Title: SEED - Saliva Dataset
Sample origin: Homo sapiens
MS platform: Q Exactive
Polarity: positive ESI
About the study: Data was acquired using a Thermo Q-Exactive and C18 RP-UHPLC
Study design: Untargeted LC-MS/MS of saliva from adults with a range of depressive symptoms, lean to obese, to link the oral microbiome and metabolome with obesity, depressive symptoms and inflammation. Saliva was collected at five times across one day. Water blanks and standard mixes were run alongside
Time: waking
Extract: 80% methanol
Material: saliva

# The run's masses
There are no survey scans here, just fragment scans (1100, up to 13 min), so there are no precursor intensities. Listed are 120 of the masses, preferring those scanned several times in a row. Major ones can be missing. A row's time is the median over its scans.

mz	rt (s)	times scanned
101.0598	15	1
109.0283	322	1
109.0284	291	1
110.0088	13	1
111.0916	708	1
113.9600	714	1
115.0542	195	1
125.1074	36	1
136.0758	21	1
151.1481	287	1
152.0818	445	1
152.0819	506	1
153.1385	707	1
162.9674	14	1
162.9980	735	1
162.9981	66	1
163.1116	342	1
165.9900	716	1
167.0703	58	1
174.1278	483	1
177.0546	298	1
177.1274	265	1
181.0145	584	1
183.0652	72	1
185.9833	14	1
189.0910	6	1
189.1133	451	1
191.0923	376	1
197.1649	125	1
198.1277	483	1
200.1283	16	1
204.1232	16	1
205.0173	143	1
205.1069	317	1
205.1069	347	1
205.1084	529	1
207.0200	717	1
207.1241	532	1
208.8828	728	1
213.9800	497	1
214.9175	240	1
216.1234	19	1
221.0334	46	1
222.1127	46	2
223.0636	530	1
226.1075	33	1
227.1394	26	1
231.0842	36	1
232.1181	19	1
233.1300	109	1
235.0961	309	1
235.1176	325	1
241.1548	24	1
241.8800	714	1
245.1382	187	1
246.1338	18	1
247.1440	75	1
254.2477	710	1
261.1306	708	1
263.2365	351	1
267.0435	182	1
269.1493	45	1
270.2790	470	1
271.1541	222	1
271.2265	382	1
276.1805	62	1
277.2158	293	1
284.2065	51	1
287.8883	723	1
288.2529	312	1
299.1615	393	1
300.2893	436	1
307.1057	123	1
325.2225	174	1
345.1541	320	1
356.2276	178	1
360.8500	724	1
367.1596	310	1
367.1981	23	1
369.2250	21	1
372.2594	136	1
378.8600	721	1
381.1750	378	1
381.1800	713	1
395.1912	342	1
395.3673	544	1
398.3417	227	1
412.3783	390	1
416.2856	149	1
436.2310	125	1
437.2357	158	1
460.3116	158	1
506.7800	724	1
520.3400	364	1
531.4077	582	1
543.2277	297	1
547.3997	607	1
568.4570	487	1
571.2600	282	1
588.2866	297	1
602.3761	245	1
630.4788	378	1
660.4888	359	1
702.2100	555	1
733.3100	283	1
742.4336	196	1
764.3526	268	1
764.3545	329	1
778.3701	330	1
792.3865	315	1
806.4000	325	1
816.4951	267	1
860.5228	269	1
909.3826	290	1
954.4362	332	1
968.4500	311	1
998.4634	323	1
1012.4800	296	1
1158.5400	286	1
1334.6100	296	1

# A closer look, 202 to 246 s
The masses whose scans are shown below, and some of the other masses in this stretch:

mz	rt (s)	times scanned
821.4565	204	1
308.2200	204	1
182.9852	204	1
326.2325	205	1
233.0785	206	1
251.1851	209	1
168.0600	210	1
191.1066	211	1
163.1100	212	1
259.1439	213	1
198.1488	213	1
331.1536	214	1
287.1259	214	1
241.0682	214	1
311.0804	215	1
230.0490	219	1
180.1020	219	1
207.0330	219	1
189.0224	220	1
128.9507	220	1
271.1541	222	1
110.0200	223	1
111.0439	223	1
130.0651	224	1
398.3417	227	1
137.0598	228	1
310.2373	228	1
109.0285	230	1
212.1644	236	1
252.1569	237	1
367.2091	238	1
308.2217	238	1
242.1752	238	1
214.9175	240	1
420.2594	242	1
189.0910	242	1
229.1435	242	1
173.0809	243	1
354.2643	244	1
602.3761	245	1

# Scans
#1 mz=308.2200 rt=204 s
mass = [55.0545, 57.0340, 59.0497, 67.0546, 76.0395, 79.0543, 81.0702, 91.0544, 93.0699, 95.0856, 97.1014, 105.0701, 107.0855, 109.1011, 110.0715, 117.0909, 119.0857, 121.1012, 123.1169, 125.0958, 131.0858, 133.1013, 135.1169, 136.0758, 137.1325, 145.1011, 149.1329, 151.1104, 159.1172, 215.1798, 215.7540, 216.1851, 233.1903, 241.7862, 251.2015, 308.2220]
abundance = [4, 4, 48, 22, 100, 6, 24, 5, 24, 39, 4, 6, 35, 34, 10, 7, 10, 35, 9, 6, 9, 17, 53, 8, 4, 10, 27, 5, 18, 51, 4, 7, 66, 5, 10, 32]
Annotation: Tentatively the lipid FA 16:3 amide of glycine (C18H29NO3, [M+H]+).
Fragment ions:
- m/z 59.0497 C3H7O+
- m/z 67.0546 C5H7+
- m/z 76.0395 C2H6NO2+
- m/z 79.0543 C6H7+
- m/z 81.0702 C6H9+
- m/z 91.0544 C7H7+
- m/z 93.0699 C7H9+
- m/z 95.0856 C7H11+
- m/z 105.0701 C8H9+
- m/z 107.0855 C8H11+
- m/z 109.1011 C8H13+
- m/z 117.0909 C6H13O2+
- m/z 119.0857 C9H11+
- m/z 121.1012 C9H13+
- m/z 123.1169 C9H15+
- m/z 125.0958 C8H13O+
- m/z 131.0858 C10H11+
- m/z 133.1013 C10H13+
- m/z 135.1169 C10H15+
- m/z 136.0758 C8H10NO+
- m/z 137.1325 C10H17+
- m/z 145.1011 C11H13+
- m/z 149.1329 C11H17+
- m/z 159.1172 C12H15+
- m/z 215.1798 C16H23+ (C2H7NO3 lost)
- m/z 233.1903 C16H25O+ (C2H5NO2 lost)
- m/z 251.2015 C16H27O2+ (C2H3NO lost)
- m/z 308.2220 C18H30NO3+ precursor

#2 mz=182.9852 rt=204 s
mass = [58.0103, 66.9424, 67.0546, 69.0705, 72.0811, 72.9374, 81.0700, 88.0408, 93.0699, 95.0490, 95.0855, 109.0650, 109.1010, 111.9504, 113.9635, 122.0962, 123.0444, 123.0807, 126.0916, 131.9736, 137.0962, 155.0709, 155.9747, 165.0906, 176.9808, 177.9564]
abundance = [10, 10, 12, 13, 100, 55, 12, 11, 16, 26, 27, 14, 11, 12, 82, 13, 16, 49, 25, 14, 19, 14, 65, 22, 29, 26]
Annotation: Likely inorganic or metal-containing ion. This scan alone may not settle the call.

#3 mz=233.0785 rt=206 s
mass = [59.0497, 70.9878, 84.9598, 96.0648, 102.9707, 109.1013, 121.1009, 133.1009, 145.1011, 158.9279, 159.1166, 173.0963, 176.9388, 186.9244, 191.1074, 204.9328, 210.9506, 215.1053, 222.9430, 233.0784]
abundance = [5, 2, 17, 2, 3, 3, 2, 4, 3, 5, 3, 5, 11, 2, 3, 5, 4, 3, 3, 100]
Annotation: Likely inorganic or metal-containing ion. This scan alone may not settle the call.

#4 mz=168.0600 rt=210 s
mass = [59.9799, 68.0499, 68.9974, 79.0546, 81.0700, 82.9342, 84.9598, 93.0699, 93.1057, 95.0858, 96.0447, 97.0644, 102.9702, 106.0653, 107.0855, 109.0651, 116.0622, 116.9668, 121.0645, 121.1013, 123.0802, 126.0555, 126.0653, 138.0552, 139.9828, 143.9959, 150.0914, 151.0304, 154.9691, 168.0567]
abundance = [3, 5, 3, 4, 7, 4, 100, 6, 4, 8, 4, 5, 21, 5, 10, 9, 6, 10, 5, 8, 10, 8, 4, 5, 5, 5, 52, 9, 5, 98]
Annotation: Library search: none. Formula: undetermined. By mass alone: 109.0651 C7H9O+, 107.0855 C8H11+, 106.0653 C7H8N+, 95.0858 C7H11+, 93.0699 C7H9+, 81.0700 C6H9+, 68.0499 C4H6N+.

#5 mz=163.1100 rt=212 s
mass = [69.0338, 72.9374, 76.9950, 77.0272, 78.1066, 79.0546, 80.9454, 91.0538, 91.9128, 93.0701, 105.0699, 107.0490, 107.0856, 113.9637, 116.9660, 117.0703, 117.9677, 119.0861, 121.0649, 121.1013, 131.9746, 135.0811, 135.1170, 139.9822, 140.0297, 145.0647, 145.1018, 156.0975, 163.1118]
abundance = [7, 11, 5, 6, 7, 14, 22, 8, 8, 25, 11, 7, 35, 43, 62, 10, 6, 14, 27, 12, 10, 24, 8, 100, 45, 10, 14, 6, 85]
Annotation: Likely formula C11H14O ([M+H]+, ion C11H15O+).

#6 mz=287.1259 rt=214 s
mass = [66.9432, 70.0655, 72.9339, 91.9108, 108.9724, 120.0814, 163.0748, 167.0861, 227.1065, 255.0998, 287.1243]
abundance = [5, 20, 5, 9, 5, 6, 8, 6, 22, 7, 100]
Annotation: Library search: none. Formula: undetermined. Neutral losses: CH4O to 255.0998. By mass alone: 120.0814 C8H10N+, 70.0655 C4H8N+.

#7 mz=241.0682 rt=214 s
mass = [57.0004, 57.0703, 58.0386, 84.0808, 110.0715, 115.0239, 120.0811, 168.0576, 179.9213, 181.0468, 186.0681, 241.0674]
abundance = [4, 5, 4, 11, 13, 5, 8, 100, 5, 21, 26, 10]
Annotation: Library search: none. Formula: undetermined. Neutral losses: C2H4O2 to 181.0468. By mass alone: 120.0811 C8H10N+, 110.0715 C5H8N3+, 57.0703 C4H9+.

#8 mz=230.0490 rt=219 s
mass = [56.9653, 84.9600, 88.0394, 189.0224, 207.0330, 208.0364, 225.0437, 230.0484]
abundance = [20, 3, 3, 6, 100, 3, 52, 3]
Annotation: Likely siloxane background ion.

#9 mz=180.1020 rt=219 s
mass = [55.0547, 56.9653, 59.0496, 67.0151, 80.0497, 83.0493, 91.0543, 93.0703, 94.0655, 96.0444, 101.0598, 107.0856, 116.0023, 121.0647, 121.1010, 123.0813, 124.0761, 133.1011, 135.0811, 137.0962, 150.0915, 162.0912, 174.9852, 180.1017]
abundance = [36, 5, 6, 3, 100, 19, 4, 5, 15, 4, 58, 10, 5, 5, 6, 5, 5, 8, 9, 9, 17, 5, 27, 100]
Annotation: [M]+ of C10H14NO2; best candidate, uncertain: carboxybutylpyridinium, O=C(O)CCCC[n+]1ccccc1.
Fragment ions:
- m/z 55.0547 C4H7+
- m/z 59.0496 C3H7O+
- m/z 80.0497 C5H6N+
- m/z 83.0493 C5H7O+ (C5H7NO lost)
- m/z 91.0543 C7H7+ (C3H7NO2 lost)
- m/z 93.0703 C7H9+ (C3H5NO2 lost)
- m/z 94.0655 C6H8N+ (C4H6O2 lost)
- m/z 101.0598 C5H9O2+ (C5H5N lost)
- m/z 107.0856 C8H11+ (C2H3NO2 lost)
- m/z 121.0647 C8H9O+ (C2H5NO lost)
- m/z 121.1010 C9H13+ (CHNO2 lost)
- m/z 123.0813 C8H11O+ (C2H3NO lost)
- m/z 124.0761 C7H10NO+ (C3H4O lost)
- m/z 135.0811 C9H11O+ (CH3NO lost)
- m/z 137.0962 C9H13O+ (HNCO lost)
- m/z 150.0915 C9H12NO+ (CH2O lost)
- m/z 162.0912 C10H12NO+ (H2O lost)
- m/z 180.1017 C10H14NO2+ precursor
Ranked candidates for C10H14NO2 [M]+:
- carboxybutylpyridinium, O=C(O)CCCC[n+]1ccccc1, p=0.68
- other, p=0.32

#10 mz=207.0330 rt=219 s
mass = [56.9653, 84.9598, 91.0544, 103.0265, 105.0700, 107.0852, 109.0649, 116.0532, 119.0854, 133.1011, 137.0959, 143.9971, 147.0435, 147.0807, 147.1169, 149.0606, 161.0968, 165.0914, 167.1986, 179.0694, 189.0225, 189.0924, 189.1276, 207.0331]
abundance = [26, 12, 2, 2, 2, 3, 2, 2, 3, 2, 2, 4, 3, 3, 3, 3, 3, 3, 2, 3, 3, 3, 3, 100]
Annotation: Likely inorganic or metal-containing ion. This scan alone may not settle the call.

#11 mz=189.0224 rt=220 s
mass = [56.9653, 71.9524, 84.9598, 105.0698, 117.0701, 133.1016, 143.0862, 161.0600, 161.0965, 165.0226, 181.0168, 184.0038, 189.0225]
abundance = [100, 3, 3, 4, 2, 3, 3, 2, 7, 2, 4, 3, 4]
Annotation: Likely inorganic or metal-containing ion. This scan alone may not settle the call.

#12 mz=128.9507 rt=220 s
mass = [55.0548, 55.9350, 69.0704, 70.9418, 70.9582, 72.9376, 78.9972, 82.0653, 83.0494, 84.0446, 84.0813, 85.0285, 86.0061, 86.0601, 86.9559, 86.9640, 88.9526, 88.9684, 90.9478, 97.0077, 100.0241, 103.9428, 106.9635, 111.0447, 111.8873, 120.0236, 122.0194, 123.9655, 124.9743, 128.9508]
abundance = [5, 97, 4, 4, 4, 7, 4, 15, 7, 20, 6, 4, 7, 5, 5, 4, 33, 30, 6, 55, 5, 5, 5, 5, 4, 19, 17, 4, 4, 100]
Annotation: Likely inorganic or metal-containing ion.

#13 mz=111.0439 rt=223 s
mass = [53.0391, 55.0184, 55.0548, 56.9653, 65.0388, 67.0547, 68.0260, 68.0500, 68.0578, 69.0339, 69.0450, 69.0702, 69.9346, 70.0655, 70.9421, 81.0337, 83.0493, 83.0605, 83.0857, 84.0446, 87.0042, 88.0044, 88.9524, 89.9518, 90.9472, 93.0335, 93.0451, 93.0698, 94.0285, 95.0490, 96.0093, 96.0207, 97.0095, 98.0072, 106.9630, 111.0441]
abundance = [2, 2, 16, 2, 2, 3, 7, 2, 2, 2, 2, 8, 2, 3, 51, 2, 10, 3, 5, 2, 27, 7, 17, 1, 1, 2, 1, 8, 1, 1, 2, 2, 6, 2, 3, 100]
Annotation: Likely formula C6H6O2 ([M+H]+, ion C6H7O2+).

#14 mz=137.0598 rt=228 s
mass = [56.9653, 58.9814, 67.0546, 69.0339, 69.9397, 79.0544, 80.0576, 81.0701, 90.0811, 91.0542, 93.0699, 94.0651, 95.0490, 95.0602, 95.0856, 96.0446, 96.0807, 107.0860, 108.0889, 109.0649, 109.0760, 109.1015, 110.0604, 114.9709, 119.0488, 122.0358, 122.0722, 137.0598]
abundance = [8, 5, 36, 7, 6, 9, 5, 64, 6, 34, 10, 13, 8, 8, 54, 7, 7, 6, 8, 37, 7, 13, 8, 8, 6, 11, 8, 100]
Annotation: Likely formula C8H8O2 ([M+H]+, ion C8H9O2+).
Fragment ions:
- m/z 67.0546 C5H7+ (C3H2O2 lost)
- m/z 69.0339 C4H5O+ (C4H4O lost)
- m/z 79.0544 C6H7+ (C2H2O2 lost)
- m/z 81.0701 C6H9+ (C2O2 lost)
- m/z 91.0542 C7H7+ (CH2O2 lost)
- m/z 93.0699 C7H9+ (CO2 lost)
- m/z 95.0490 C6H7O+ (C2H2O lost)
- m/z 109.0649 C7H9O+ (CO lost)
- m/z 119.0488 C8H7O+ (H2O lost)
- m/z 122.0358 C7H6O2+•
- m/z 137.0598 C8H9O2+ precursor

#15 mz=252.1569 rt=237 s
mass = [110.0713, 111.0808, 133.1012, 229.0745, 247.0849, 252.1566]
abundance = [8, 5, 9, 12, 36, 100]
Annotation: Composition C12H23NNaO3+; not identified further. This ion alone may not settle the call.

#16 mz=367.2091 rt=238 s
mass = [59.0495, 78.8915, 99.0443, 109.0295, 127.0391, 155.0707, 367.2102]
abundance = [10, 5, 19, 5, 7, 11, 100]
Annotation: Best ion formula, uncertain: C18H32NaO6+.
Fragment ions:
- m/z 59.0495 C3H7O+
- m/z 99.0443 C5H7O2+
- m/z 109.0295 C6H5O2+
- m/z 127.0391 C6H7O3+
- m/z 155.0707 C8H11O3+
- m/z 367.2102 C18H32NaO6+ precursor

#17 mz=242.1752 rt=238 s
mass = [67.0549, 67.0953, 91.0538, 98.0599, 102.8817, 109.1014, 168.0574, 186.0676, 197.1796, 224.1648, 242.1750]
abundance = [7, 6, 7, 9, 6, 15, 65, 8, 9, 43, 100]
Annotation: Best ion formula, uncertain: C13H24NO3+.

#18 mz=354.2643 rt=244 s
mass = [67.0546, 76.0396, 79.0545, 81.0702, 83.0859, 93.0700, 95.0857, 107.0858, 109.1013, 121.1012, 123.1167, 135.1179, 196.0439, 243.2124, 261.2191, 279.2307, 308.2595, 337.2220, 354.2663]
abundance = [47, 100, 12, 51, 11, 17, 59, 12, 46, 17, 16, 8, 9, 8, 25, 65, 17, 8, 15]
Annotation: Tentatively the lipid FA 18:2;O amide of glycine (C20H35NO4, [M+H]+).
Fragment ions:
- m/z 67.0546 C5H7+
- m/z 76.0396 C2H6NO2+
- m/z 79.0545 C6H7+
- m/z 81.0702 C6H9+
- m/z 83.0859 C6H11+
- m/z 93.0700 C7H9+
- m/z 95.0857 C7H11+
- m/z 107.0858 C8H11+
- m/z 109.1013 C8H13+
- m/z 121.1012 C9H13+
- m/z 123.1167 C9H15+
- m/z 135.1179 C10H15+
- m/z 279.2307 C18H31O2+ (C2H5NO2 lost)
- m/z 308.2595 C19H34NO2+ (CH2O2 lost)
- m/z 354.2663 C20H36NO4+ precursor

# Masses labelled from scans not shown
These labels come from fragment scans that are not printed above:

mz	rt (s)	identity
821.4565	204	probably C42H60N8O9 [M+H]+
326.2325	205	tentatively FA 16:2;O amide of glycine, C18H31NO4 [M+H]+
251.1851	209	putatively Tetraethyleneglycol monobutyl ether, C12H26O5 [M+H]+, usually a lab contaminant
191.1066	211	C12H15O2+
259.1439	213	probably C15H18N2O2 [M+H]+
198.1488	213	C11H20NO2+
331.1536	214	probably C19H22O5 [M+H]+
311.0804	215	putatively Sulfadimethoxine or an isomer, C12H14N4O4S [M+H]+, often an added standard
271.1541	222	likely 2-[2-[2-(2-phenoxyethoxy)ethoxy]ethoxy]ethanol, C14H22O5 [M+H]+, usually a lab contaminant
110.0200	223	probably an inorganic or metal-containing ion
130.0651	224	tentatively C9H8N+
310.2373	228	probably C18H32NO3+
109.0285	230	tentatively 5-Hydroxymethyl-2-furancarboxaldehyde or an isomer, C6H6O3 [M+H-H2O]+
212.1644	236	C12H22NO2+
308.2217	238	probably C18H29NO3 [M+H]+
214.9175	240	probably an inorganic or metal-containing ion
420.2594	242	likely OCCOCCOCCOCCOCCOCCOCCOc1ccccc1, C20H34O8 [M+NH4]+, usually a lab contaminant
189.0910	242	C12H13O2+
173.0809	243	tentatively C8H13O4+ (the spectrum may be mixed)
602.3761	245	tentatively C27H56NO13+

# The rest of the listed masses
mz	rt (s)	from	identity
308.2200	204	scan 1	tentatively FA 16:3 amide of glycine, C18H29NO3 [M+H]+
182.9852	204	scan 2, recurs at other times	probably an inorganic or metal-containing ion (perhaps background, or a peak's tail)
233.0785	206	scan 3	probably an inorganic or metal-containing ion
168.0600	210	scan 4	unknown
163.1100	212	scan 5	probably C11H14O [M+H]+
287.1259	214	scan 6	unknown
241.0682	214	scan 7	unknown
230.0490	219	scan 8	probably a siloxane background ion
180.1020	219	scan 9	tentatively carboxybutylpyridinium, C10H14NO2 [M]+
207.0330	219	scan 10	probably an inorganic or metal-containing ion
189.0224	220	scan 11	probably an inorganic or metal-containing ion
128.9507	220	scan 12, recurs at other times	probably an inorganic or metal-containing ion (perhaps background, or a peak's tail)
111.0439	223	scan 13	probably C6H6O2 [M+H]+
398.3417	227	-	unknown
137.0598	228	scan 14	probably C8H8O2 [M+H]+
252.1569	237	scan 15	probably C12H23NNaO3+
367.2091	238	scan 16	tentatively C18H32NaO6+
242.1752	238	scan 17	tentatively C13H24NO3+
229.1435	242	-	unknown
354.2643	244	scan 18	tentatively FA 18:2;O amide of glycine, C20H35NO4 [M+H]+